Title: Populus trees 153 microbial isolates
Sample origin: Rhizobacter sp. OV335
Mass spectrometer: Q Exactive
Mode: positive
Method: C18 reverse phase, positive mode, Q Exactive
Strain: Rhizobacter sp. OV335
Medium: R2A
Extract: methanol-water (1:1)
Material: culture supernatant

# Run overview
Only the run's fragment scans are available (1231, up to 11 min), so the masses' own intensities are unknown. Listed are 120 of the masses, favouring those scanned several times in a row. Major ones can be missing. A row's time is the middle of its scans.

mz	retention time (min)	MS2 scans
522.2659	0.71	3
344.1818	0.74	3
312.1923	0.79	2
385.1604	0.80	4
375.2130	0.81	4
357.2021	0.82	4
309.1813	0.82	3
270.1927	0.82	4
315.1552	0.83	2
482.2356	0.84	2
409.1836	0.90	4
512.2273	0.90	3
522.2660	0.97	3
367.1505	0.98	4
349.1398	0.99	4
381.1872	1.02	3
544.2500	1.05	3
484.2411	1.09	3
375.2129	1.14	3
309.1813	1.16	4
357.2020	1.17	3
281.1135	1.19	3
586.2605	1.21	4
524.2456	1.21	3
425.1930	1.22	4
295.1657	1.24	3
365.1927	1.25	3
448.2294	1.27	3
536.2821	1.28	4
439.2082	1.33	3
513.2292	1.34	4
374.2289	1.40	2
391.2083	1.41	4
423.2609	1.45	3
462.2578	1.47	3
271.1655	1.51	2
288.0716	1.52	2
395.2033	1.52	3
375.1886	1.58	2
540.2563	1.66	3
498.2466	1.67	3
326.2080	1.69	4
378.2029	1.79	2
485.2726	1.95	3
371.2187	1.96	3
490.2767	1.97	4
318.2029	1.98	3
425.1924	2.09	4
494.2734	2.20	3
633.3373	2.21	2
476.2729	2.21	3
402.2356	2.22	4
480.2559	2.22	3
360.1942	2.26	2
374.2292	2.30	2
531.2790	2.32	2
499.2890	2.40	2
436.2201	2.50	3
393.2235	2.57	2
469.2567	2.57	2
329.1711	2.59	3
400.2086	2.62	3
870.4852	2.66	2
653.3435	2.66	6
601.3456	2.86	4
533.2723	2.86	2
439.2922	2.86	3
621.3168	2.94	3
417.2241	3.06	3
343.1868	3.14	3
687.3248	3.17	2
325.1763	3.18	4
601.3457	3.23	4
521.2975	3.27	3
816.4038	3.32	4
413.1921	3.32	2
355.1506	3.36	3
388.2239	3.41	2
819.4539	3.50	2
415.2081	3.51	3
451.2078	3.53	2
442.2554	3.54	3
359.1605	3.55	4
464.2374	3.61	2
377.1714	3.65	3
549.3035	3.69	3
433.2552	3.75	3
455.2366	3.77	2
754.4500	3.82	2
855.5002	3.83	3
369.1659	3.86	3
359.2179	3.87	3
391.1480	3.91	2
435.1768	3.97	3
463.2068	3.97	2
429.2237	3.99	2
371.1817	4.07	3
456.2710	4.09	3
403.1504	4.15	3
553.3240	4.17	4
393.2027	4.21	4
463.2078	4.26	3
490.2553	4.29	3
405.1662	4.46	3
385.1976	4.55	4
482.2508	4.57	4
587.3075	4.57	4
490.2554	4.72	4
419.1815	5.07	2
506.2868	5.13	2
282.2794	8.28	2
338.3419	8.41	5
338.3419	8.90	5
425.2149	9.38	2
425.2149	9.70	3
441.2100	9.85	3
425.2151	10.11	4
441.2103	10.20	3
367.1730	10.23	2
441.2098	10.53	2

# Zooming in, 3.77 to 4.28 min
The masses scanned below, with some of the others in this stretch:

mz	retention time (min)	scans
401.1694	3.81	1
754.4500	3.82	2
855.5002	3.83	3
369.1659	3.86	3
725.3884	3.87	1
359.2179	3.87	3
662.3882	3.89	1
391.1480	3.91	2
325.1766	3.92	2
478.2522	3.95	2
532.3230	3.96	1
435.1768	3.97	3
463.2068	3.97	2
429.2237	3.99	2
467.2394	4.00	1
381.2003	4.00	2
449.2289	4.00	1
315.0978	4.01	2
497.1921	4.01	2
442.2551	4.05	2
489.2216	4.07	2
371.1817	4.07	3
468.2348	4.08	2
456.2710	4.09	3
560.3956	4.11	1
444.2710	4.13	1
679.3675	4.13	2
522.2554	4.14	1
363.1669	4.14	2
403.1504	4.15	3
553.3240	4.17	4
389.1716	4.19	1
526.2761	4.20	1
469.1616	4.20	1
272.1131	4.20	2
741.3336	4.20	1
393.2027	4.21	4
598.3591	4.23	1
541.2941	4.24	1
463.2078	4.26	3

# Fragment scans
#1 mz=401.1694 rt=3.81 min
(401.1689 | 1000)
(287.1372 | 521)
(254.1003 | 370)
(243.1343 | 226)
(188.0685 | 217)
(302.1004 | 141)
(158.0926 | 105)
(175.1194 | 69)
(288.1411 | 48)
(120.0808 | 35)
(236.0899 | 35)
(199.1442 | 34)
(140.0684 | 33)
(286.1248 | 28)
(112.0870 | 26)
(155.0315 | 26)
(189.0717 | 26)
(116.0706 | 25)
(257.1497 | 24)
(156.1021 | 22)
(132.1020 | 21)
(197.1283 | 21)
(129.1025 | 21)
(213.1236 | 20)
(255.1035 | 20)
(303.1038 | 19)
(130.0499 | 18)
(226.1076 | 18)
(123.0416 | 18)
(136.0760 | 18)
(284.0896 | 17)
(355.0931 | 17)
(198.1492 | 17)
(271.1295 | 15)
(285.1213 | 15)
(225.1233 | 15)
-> Tentative composition C19H26N2NaO6+. Another ion of the same compound would help confirm this. Estimated probability 0.77.
Peak assignments:
  116.0706 C5H10NO2+
  132.1020 C6H14NO2+
  140.0684 C5H11NNaO2+
  155.0315 C5H8NaO4+
  156.1021 C8H14NO2+
  188.0685 C9H11NNaO2+
  197.1283 C10H17N2O2+
  199.1442 C10H19N2O2+
  236.0899 C10H15NNaO4+
  243.1343 C11H19N2O4+
  254.1003 C10H17NNaO5+
  257.1497 C12H21N2O4+
  287.1372 C14H20N2NaO3+
  302.1004 C14H17NNaO5+ (C5H9NO lost)
  401.1689 C19H26N2NaO6+ (precursor)

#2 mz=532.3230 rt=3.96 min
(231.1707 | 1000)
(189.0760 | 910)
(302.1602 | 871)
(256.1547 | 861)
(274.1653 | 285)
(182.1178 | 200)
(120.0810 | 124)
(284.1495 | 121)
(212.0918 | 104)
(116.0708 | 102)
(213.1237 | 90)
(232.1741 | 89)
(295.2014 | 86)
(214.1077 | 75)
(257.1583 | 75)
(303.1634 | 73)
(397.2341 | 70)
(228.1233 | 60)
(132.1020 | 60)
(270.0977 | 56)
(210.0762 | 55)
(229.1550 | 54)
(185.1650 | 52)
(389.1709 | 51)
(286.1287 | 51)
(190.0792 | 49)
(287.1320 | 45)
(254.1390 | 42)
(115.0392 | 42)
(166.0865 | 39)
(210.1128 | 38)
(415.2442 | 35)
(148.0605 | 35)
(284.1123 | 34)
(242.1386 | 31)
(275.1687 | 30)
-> Ion C25H46N3O9+, likely [M+H]+ of C25H45N3O9; structure open. Estimated probability 0.95. Class: Carboxylic acids and derivatives.
Peak assignments:
  115.0392 C5H7O3+
  116.0708 C5H10NO2+
  132.1020 C6H14NO2+
  182.1178 C10H16NO2+
  185.1650 C10H21N2O+
  189.0760 C8H13O5+
  210.0762 C10H12NO4+
  212.0918 C10H14NO4+
  213.1237 C10H17N2O3+
  214.1077 C10H16NO4+
  228.1233 C11H18NO4+
  229.1550 C11H21N2O3+
  231.1707 C11H23N2O3+
  254.1390 C13H20NO4+
  256.1547 C13H22NO4+
  270.0977 C12H16NO6+
  274.1653 C13H24NO5+
  284.1495 C14H22NO5+
  286.1287 C13H20NO6+
  295.2014 C16H27N2O3+
  302.1602 C14H24NO6+
  397.2341 C20H33N2O6+

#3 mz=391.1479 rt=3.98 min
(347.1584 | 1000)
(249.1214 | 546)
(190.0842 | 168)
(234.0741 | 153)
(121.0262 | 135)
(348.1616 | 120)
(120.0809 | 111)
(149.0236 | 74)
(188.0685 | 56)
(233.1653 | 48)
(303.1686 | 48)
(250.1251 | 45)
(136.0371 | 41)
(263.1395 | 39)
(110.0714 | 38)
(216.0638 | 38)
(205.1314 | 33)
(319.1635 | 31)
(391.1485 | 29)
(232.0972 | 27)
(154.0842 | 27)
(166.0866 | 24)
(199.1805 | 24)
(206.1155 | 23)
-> Ion C17H24N2NaO7+, likely [M+Na]+ of C17H24N2O7; structure open. Estimated probability 0.95.
Peak assignments:
  121.0262 C5H6NaO2+
  136.0371 C5H7NNaO2+
  149.0236 C8H5O3+
  188.0685 C9H11NNaO2+
  190.0842 C9H13NNaO2+
  233.1653 C14H21N2O+
  234.0741 C10H13NNaO4+
  249.1214 C11H18N2NaO3+
  303.1686 C15H24N2NaO3+ (C2O4 lost)
  347.1584 C16H24N2NaO5+ (CO2 lost)
  391.1485 C17H24N2NaO7+ (precursor)

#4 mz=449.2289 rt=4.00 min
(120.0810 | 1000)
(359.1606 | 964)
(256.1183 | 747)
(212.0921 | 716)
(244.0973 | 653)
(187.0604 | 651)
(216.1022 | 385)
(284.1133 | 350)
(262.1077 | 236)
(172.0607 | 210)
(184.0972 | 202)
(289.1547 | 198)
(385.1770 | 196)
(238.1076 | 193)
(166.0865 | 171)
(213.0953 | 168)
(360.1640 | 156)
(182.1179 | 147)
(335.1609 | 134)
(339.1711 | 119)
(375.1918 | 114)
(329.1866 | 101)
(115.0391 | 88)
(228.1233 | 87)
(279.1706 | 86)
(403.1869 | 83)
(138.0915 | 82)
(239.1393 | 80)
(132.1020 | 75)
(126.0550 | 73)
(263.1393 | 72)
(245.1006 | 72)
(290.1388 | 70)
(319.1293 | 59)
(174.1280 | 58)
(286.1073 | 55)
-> Ion C23H33N2O7+, likely [M+H]+ of C23H32N2O7; structure open. Estimated probability 0.96.
Peak assignments:
  115.0391 C5H7O3+
  126.0550 C6H8NO2+
  132.1020 C6H14NO2+
  138.0915 C8H12NO+
  166.0865 C9H12NO2+
  172.0607 C7H10NO4+
  174.1280 C12H16N+
  182.1179 C10H16NO2+
  184.0972 C9H14NO3+
  187.0604 C8H11O5+
  212.0921 C10H14NO4+
  216.1022 C13H14NO2+
  228.1233 C11H18NO4+
  238.1076 C12H16NO4+
  239.1393 C12H19N2O3+
  244.0973 C14H14NO3+
  256.1183 C12H18NO5+
  262.1077 C14H16NO4+
  263.1393 C14H19N2O3+
  279.1706 C15H23N2O3+
  284.1133 C13H18NO6+
  286.1073 C16H16NO4+
  289.1547 C16H21N2O3+
  290.1388 C16H20NO4+
  319.1293 C16H19N2O5+
  329.1866 C19H25N2O3+
  335.1609 C17H23N2O5+
  339.1711 C20H23N2O3+
  359.1606 C19H23N2O5+ (C4H10O2 lost)
  375.1918 C20H27N2O5+ (C3H6O2 lost)
  385.1770 C21H25N2O5+
  403.1869 C21H27N2O6+ (C2H6O lost)

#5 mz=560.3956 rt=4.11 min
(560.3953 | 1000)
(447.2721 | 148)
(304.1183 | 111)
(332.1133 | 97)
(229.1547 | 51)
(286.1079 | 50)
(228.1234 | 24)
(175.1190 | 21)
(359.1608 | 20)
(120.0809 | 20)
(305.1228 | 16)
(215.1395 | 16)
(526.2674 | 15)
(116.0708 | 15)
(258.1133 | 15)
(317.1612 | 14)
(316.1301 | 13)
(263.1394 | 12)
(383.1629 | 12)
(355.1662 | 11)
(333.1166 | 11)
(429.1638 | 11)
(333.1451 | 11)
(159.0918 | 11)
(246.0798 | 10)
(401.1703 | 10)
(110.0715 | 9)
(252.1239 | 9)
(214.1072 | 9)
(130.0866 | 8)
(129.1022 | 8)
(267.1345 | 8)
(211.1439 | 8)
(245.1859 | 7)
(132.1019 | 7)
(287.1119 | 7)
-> Low-mass fragments fit 159.0918 C10H11N2+, 130.0866 C6H12NO2+, 116.0708 C5H10NO2+, 110.0715 C5H8N3+. Formula: undetermined. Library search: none.

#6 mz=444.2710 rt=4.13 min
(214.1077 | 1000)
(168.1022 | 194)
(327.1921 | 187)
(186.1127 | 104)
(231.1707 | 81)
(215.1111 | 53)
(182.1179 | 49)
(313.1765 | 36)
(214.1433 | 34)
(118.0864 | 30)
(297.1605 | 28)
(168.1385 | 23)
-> Ion C21H38N3O7+, likely [M+H]+ of C21H37N3O7; structure open. Estimated probability 0.91.
Peak assignments:
  168.1022 C9H14NO2+
  182.1179 C10H16NO2+
  186.1127 C9H16NO3+
  214.1077 C10H16NO4+
  231.1707 C11H23N2O3+
  327.1921 C16H27N2O5+

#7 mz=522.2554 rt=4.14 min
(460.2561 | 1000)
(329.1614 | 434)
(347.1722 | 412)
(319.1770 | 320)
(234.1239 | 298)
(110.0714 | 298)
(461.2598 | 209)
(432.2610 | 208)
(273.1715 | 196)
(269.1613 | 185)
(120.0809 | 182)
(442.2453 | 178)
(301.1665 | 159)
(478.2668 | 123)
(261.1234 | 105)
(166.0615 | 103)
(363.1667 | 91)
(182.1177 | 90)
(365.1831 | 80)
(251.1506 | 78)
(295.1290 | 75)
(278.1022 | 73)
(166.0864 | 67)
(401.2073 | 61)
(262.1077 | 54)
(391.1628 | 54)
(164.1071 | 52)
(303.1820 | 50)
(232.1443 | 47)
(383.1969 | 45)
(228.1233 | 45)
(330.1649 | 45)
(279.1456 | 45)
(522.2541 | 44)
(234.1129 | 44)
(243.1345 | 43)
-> Mass differences fit CO2 to 478.2668, C8H13NO5 to 319.1770. Low-mass fragments fit 164.1071 C10H14NO+, 110.0714 C5H8N3+. Commonly read as 110.0714 (histidine immonium), though other structures fit. Formula: undetermined. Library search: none.

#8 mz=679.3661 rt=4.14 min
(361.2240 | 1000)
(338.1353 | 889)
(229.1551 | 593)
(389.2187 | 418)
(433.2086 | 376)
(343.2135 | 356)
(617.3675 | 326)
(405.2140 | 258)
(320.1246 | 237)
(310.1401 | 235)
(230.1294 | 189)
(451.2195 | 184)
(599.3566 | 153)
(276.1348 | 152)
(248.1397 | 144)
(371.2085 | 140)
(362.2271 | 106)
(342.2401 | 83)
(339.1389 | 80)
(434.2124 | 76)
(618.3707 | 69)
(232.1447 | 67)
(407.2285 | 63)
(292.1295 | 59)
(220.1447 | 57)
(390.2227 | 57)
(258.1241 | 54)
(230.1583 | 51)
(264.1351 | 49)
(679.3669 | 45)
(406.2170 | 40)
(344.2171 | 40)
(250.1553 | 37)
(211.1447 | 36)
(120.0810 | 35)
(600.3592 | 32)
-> Formula: undetermined. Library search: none.

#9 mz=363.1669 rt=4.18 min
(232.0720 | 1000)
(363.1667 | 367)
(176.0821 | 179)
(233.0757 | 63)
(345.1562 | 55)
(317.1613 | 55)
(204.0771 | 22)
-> Tentative composition C17H23N4O5+. Estimated probability 0.69.
Peak assignments:
  176.0821 C9H10N3O+
  232.0720 C11H10N3O3+
  317.1613 C16H21N4O3+ (CH2O2 lost)
  345.1562 C17H21N4O4+ (H2O lost)
  363.1667 C17H23N4O5+ (precursor)

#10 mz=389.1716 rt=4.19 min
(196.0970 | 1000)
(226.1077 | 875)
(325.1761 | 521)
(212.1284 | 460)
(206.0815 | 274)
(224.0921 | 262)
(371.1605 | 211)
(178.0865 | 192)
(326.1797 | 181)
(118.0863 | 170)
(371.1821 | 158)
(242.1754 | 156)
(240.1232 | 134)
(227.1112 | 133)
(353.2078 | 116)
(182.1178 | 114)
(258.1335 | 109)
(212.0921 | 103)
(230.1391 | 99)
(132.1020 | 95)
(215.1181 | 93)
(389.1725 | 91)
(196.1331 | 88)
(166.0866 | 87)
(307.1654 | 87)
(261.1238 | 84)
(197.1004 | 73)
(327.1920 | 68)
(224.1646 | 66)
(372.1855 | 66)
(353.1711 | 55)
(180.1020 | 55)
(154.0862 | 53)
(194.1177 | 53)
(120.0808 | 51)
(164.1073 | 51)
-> Mass differences fit H2O to 371.1605. Low-mass fragments fit 166.0866 C9H12NO2+, 164.1073 C10H14NO+, 154.0862 C8H12NO2+, 132.1020 C6H14NO2+, 118.0863 C5H12NO2+. Tentative formulas, best first: C20H25N2O6+, score 0.43. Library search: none.

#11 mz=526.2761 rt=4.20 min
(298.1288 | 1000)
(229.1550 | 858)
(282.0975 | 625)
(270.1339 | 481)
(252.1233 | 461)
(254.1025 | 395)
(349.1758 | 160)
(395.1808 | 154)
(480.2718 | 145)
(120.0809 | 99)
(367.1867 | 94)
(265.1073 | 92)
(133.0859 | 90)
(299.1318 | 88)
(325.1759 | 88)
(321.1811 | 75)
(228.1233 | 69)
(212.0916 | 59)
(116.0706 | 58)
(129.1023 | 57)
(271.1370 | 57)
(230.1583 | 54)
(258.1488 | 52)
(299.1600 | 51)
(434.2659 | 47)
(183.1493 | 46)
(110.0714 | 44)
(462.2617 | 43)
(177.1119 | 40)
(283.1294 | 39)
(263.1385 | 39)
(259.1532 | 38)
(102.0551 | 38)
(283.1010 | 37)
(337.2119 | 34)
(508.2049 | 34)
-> Mass differences fit CH2O2 to 480.2718. Tentative formulas, best first: C25H40N3O9+, score 0.66. Top candidate: [M+H]+ of C25H39N3O9. Under C25H40N3O9+: fragments: 480.2718 C24H38N3O7+, 462.2617 C24H36N3O6+, 434.2659 C23H36N3O5+, 395.1808 C19H27N2O7+, 367.1867 C18H27N2O6+, 349.1758 C18H25N2O5+, 325.1759 C16H25N2O5+, 321.1811 C17H25N2O4+, 299.1600 C14H23N2O5+, 298.1288 C14H20NO6+, 282.0975 C13H16NO6+, 270.1339 C13H20NO5+, 265.1073 C14H17O5+, 258.1488 C16H20NO2+, 254.1025 C12H16NO5+, 252.1233 C13H18NO4+, 229.1550 C11H21N2O3+, 228.1233 C11H18NO4+, 212.0916 C10H14NO4+, 183.1493 C10H19N2O+, 133.0859 C6H13O3+, 116.0706 C5H10NO2+, 110.0714 C5H8N3+. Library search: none.

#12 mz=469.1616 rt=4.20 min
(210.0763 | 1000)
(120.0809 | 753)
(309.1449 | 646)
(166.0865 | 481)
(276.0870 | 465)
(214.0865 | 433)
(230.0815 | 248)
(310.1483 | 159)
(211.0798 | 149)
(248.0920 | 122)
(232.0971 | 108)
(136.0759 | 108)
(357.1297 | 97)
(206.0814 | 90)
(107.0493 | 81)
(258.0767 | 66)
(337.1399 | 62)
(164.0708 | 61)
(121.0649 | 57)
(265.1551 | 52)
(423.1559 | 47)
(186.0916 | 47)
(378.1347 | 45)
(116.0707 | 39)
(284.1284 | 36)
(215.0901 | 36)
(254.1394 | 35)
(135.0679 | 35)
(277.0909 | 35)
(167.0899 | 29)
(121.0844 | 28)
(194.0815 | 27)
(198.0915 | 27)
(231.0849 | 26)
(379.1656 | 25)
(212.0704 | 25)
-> Tentative formulas, best first: C24H25N2O8+, score 0.67. Under C24H25N2O8+: assigned ions: 423.1559 C23H23N2O6+, 378.1347 C22H20NO5+, 337.1399 C16H21N2O6+, 276.0870 C14H14NO5+, 258.0767 C14H12NO4+, 248.0920 C13H14NO4+, 232.0971 C13H14NO3+, 230.0815 C13H12NO3+, 214.0865 C13H12NO2+, 210.0763 C10H12NO4+, 206.0814 C11H12NO3+, 186.0916 C12H12NO+, 166.0865 C9H12NO2+, 164.0708 C9H10NO2+, 121.0649 C8H9O+, 107.0493 C7H7O+. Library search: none.

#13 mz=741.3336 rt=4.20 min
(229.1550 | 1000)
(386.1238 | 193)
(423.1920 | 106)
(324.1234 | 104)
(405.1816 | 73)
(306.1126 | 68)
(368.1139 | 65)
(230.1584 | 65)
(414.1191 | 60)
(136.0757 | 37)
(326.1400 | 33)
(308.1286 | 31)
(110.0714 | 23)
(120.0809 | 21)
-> Formula: undetermined. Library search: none.

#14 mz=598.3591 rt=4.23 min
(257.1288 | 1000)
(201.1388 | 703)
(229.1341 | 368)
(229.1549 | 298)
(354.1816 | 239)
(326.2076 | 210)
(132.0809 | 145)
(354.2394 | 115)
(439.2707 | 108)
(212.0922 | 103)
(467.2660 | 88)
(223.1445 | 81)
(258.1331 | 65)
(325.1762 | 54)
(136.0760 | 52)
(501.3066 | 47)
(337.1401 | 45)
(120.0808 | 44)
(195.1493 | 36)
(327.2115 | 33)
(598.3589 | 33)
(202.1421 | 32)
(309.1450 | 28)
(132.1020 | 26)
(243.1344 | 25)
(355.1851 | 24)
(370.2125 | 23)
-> Ion C32H48N5O6+, likely [M+H]+ of C32H47N5O6; structure open. Estimated probability 0.76. Class: Carboxylic acids and derivatives.
Peak assignments:
  132.0809 C9H10N+
  201.1388 C13H17N2+
  212.0922 C10H14NO4+
  223.1445 C12H19N2O2+
  229.1341 C14H17N2O+
  229.1549 C11H21N2O3+
  257.1288 C15H17N2O2+
  325.1762 C16H25N2O5+
  326.2076 C16H28N3O4+
  337.1401 C16H21N2O6+
  354.1816 C20H24N3O3+
  354.2394 C18H32N3O4+
  439.2707 C25H35N4O3+
  467.2660 C26H35N4O4+
  501.3066 C27H41N4O5+ (C5H7NO lost)
  598.3589 C32H48N5O6+ (precursor)

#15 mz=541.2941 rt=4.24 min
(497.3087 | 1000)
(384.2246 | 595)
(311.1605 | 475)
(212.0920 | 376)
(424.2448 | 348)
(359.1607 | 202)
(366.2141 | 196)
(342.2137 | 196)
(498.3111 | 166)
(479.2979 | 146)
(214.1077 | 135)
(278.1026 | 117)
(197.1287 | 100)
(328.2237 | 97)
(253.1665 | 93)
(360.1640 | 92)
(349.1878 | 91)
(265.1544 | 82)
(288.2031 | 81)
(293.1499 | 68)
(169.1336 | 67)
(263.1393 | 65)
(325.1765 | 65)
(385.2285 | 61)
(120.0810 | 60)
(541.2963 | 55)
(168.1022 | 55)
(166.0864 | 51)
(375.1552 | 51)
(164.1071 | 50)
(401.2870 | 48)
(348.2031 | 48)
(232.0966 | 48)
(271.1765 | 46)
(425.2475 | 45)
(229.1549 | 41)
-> Low-mass fragments fit 169.1336 C9H17N2O+. Formula: undetermined. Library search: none.

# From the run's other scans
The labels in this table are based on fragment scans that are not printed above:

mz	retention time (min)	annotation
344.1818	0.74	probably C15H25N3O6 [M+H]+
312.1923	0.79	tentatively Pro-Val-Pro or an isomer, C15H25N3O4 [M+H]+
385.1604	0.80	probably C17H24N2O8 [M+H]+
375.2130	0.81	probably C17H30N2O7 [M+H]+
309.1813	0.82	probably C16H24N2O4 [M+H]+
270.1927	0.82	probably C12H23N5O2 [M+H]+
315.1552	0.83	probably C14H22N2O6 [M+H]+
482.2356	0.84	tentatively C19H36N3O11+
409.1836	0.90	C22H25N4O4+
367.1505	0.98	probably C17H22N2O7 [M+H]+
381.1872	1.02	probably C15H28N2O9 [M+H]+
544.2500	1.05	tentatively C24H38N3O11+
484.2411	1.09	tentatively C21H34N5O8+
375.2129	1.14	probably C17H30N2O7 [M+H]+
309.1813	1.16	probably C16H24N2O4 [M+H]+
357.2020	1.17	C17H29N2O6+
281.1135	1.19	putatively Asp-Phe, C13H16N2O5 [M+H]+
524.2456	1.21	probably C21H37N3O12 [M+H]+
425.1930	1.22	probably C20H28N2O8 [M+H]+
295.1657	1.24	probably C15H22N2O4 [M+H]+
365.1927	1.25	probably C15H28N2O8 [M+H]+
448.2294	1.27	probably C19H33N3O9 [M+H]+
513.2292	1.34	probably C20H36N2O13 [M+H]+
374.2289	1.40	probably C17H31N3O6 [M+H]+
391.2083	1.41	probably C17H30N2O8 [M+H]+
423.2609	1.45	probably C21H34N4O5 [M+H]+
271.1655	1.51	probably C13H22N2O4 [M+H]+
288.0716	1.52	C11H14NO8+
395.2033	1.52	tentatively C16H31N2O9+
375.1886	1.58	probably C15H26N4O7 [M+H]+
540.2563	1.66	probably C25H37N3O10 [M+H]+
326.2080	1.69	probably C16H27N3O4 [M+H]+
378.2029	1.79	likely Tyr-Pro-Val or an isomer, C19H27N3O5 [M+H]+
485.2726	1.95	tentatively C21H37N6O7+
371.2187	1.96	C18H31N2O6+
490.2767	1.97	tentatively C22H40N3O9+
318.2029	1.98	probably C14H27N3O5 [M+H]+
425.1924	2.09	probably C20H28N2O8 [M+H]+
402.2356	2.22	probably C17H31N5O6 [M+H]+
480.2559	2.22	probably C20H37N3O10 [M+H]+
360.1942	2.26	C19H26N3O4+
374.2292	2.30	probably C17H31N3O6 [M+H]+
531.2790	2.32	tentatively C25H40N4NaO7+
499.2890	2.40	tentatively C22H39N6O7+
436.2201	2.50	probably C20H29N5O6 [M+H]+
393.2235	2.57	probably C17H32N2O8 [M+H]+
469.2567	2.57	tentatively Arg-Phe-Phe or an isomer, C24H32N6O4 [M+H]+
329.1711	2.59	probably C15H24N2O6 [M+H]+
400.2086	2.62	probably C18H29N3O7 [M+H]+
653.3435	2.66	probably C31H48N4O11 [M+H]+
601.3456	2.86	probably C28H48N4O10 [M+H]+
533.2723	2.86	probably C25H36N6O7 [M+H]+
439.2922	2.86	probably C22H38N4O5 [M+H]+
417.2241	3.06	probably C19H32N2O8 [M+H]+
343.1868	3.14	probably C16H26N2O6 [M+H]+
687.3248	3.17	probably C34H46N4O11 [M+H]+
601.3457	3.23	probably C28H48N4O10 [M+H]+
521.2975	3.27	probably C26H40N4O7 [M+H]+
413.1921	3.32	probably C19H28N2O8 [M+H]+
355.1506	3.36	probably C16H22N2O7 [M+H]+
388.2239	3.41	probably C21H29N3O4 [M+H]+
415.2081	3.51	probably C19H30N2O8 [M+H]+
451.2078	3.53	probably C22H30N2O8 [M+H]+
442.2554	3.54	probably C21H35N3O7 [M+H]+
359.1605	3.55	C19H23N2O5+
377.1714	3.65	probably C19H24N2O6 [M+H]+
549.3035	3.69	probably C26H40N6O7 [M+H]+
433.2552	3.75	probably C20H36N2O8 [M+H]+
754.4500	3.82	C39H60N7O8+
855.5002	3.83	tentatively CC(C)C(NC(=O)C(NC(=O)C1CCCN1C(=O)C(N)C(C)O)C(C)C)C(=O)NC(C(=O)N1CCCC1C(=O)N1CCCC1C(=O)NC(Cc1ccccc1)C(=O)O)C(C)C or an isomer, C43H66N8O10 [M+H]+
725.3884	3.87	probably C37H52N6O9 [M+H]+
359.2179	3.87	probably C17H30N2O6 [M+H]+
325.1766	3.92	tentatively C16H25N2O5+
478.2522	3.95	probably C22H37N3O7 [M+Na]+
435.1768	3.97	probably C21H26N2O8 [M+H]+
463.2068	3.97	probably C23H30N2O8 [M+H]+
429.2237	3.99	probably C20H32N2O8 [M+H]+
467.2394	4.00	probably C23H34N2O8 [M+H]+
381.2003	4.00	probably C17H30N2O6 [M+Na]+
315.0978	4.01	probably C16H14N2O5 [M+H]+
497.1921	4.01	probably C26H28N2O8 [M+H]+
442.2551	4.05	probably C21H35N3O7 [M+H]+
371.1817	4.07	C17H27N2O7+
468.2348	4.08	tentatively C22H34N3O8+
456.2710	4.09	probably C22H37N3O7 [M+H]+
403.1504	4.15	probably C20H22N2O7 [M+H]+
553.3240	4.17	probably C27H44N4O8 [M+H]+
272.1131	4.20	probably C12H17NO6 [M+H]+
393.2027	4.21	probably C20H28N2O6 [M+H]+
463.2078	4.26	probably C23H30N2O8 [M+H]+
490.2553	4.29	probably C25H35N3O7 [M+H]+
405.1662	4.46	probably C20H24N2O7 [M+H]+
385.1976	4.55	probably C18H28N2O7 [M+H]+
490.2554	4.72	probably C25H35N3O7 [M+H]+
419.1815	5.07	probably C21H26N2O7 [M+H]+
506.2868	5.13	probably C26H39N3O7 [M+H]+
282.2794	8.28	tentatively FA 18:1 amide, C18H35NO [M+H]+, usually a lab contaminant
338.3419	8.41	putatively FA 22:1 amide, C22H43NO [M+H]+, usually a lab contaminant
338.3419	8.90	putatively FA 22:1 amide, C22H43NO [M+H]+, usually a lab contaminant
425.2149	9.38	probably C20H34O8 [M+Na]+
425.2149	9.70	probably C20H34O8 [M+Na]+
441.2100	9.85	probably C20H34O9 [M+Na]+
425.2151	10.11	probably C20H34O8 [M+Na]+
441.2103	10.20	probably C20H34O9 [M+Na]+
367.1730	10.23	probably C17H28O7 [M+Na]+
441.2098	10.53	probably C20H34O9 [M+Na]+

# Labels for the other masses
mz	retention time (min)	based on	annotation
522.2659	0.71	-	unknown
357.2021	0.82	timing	probably [M+H-H2O]+ of the molecule that gives 375.2130 (C17H30N2O7)
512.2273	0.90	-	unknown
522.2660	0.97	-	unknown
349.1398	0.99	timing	probably [M+H-H2O]+ of the molecule that gives 367.1505 (C17H22N2O7)
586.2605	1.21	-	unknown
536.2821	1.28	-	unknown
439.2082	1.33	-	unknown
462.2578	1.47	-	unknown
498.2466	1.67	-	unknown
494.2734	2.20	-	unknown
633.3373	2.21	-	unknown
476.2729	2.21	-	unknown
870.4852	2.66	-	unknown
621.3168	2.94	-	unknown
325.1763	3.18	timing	probably [M+H-H2O]+ of the molecule that gives 343.1868 (C16H26N2O6)
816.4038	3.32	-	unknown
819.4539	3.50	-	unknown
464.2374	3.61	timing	probably [M+Na]+ of the molecule that gives 442.2554 (C21H35N3O7)
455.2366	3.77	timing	probably [M+Na]+ of the molecule that gives 433.2552 (C20H36N2O8)
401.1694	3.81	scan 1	tentatively C19H26N2NaO6+
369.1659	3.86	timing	probably [M+H]+ of the molecule that gives 391.1480 (C17H24N2O7)
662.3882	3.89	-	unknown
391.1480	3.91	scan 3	probably C17H24N2O7 [M+Na]+
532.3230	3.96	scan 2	probably C25H45N3O9 [M+H]+
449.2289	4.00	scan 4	probably C23H32N2O7 [M+H]+
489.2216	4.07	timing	probably [M+Na]+ of the molecule that gives 467.2394 (C23H34N2O8)
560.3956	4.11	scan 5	unknown
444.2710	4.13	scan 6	probably C21H37N3O7 [M+H]+
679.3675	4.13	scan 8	unknown
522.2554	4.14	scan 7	unknown
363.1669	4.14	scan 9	tentatively C17H23N4O5+
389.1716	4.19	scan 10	unknown
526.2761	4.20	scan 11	unknown
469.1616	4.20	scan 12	unknown
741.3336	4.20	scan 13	unknown
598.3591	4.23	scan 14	probably C32H47N5O6 [M+H]+
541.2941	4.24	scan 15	unknown
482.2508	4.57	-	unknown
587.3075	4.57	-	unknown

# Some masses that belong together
- At 0.81 min, 2 masses probably come from one molecule, C17H30N2O7: 375.2130 [M+H]+ and 357.2021 [M+H-H2O]+.
- At 0.98 min, 2 masses probably come from one molecule, C17H22N2O7: 367.1505 [M+H]+ and 349.1398 [M+H-H2O]+.
- At 3.14 min, 2 masses probably come from one molecule, C16H26N2O6: 343.1868 [M+H]+ and 325.1763 [M+H-H2O]+.
- At 3.54 min, 2 masses probably come from one molecule, C21H35N3O7: 442.2554 [M+H]+ and 464.2374 [M+Na]+.
- At 3.75 min, 2 masses probably come from one molecule, C20H36N2O8: 433.2552 [M+H]+ and 455.2366 [M+Na]+.
- At 3.91 min, 2 masses probably come from one molecule, C17H24N2O7: 391.1480 [M+Na]+ and 369.1659 [M+H]+.
- At 4.00 min, 2 masses probably come from one molecule, C23H34N2O8: 467.2394 [M+H]+ and 489.2216 [M+Na]+.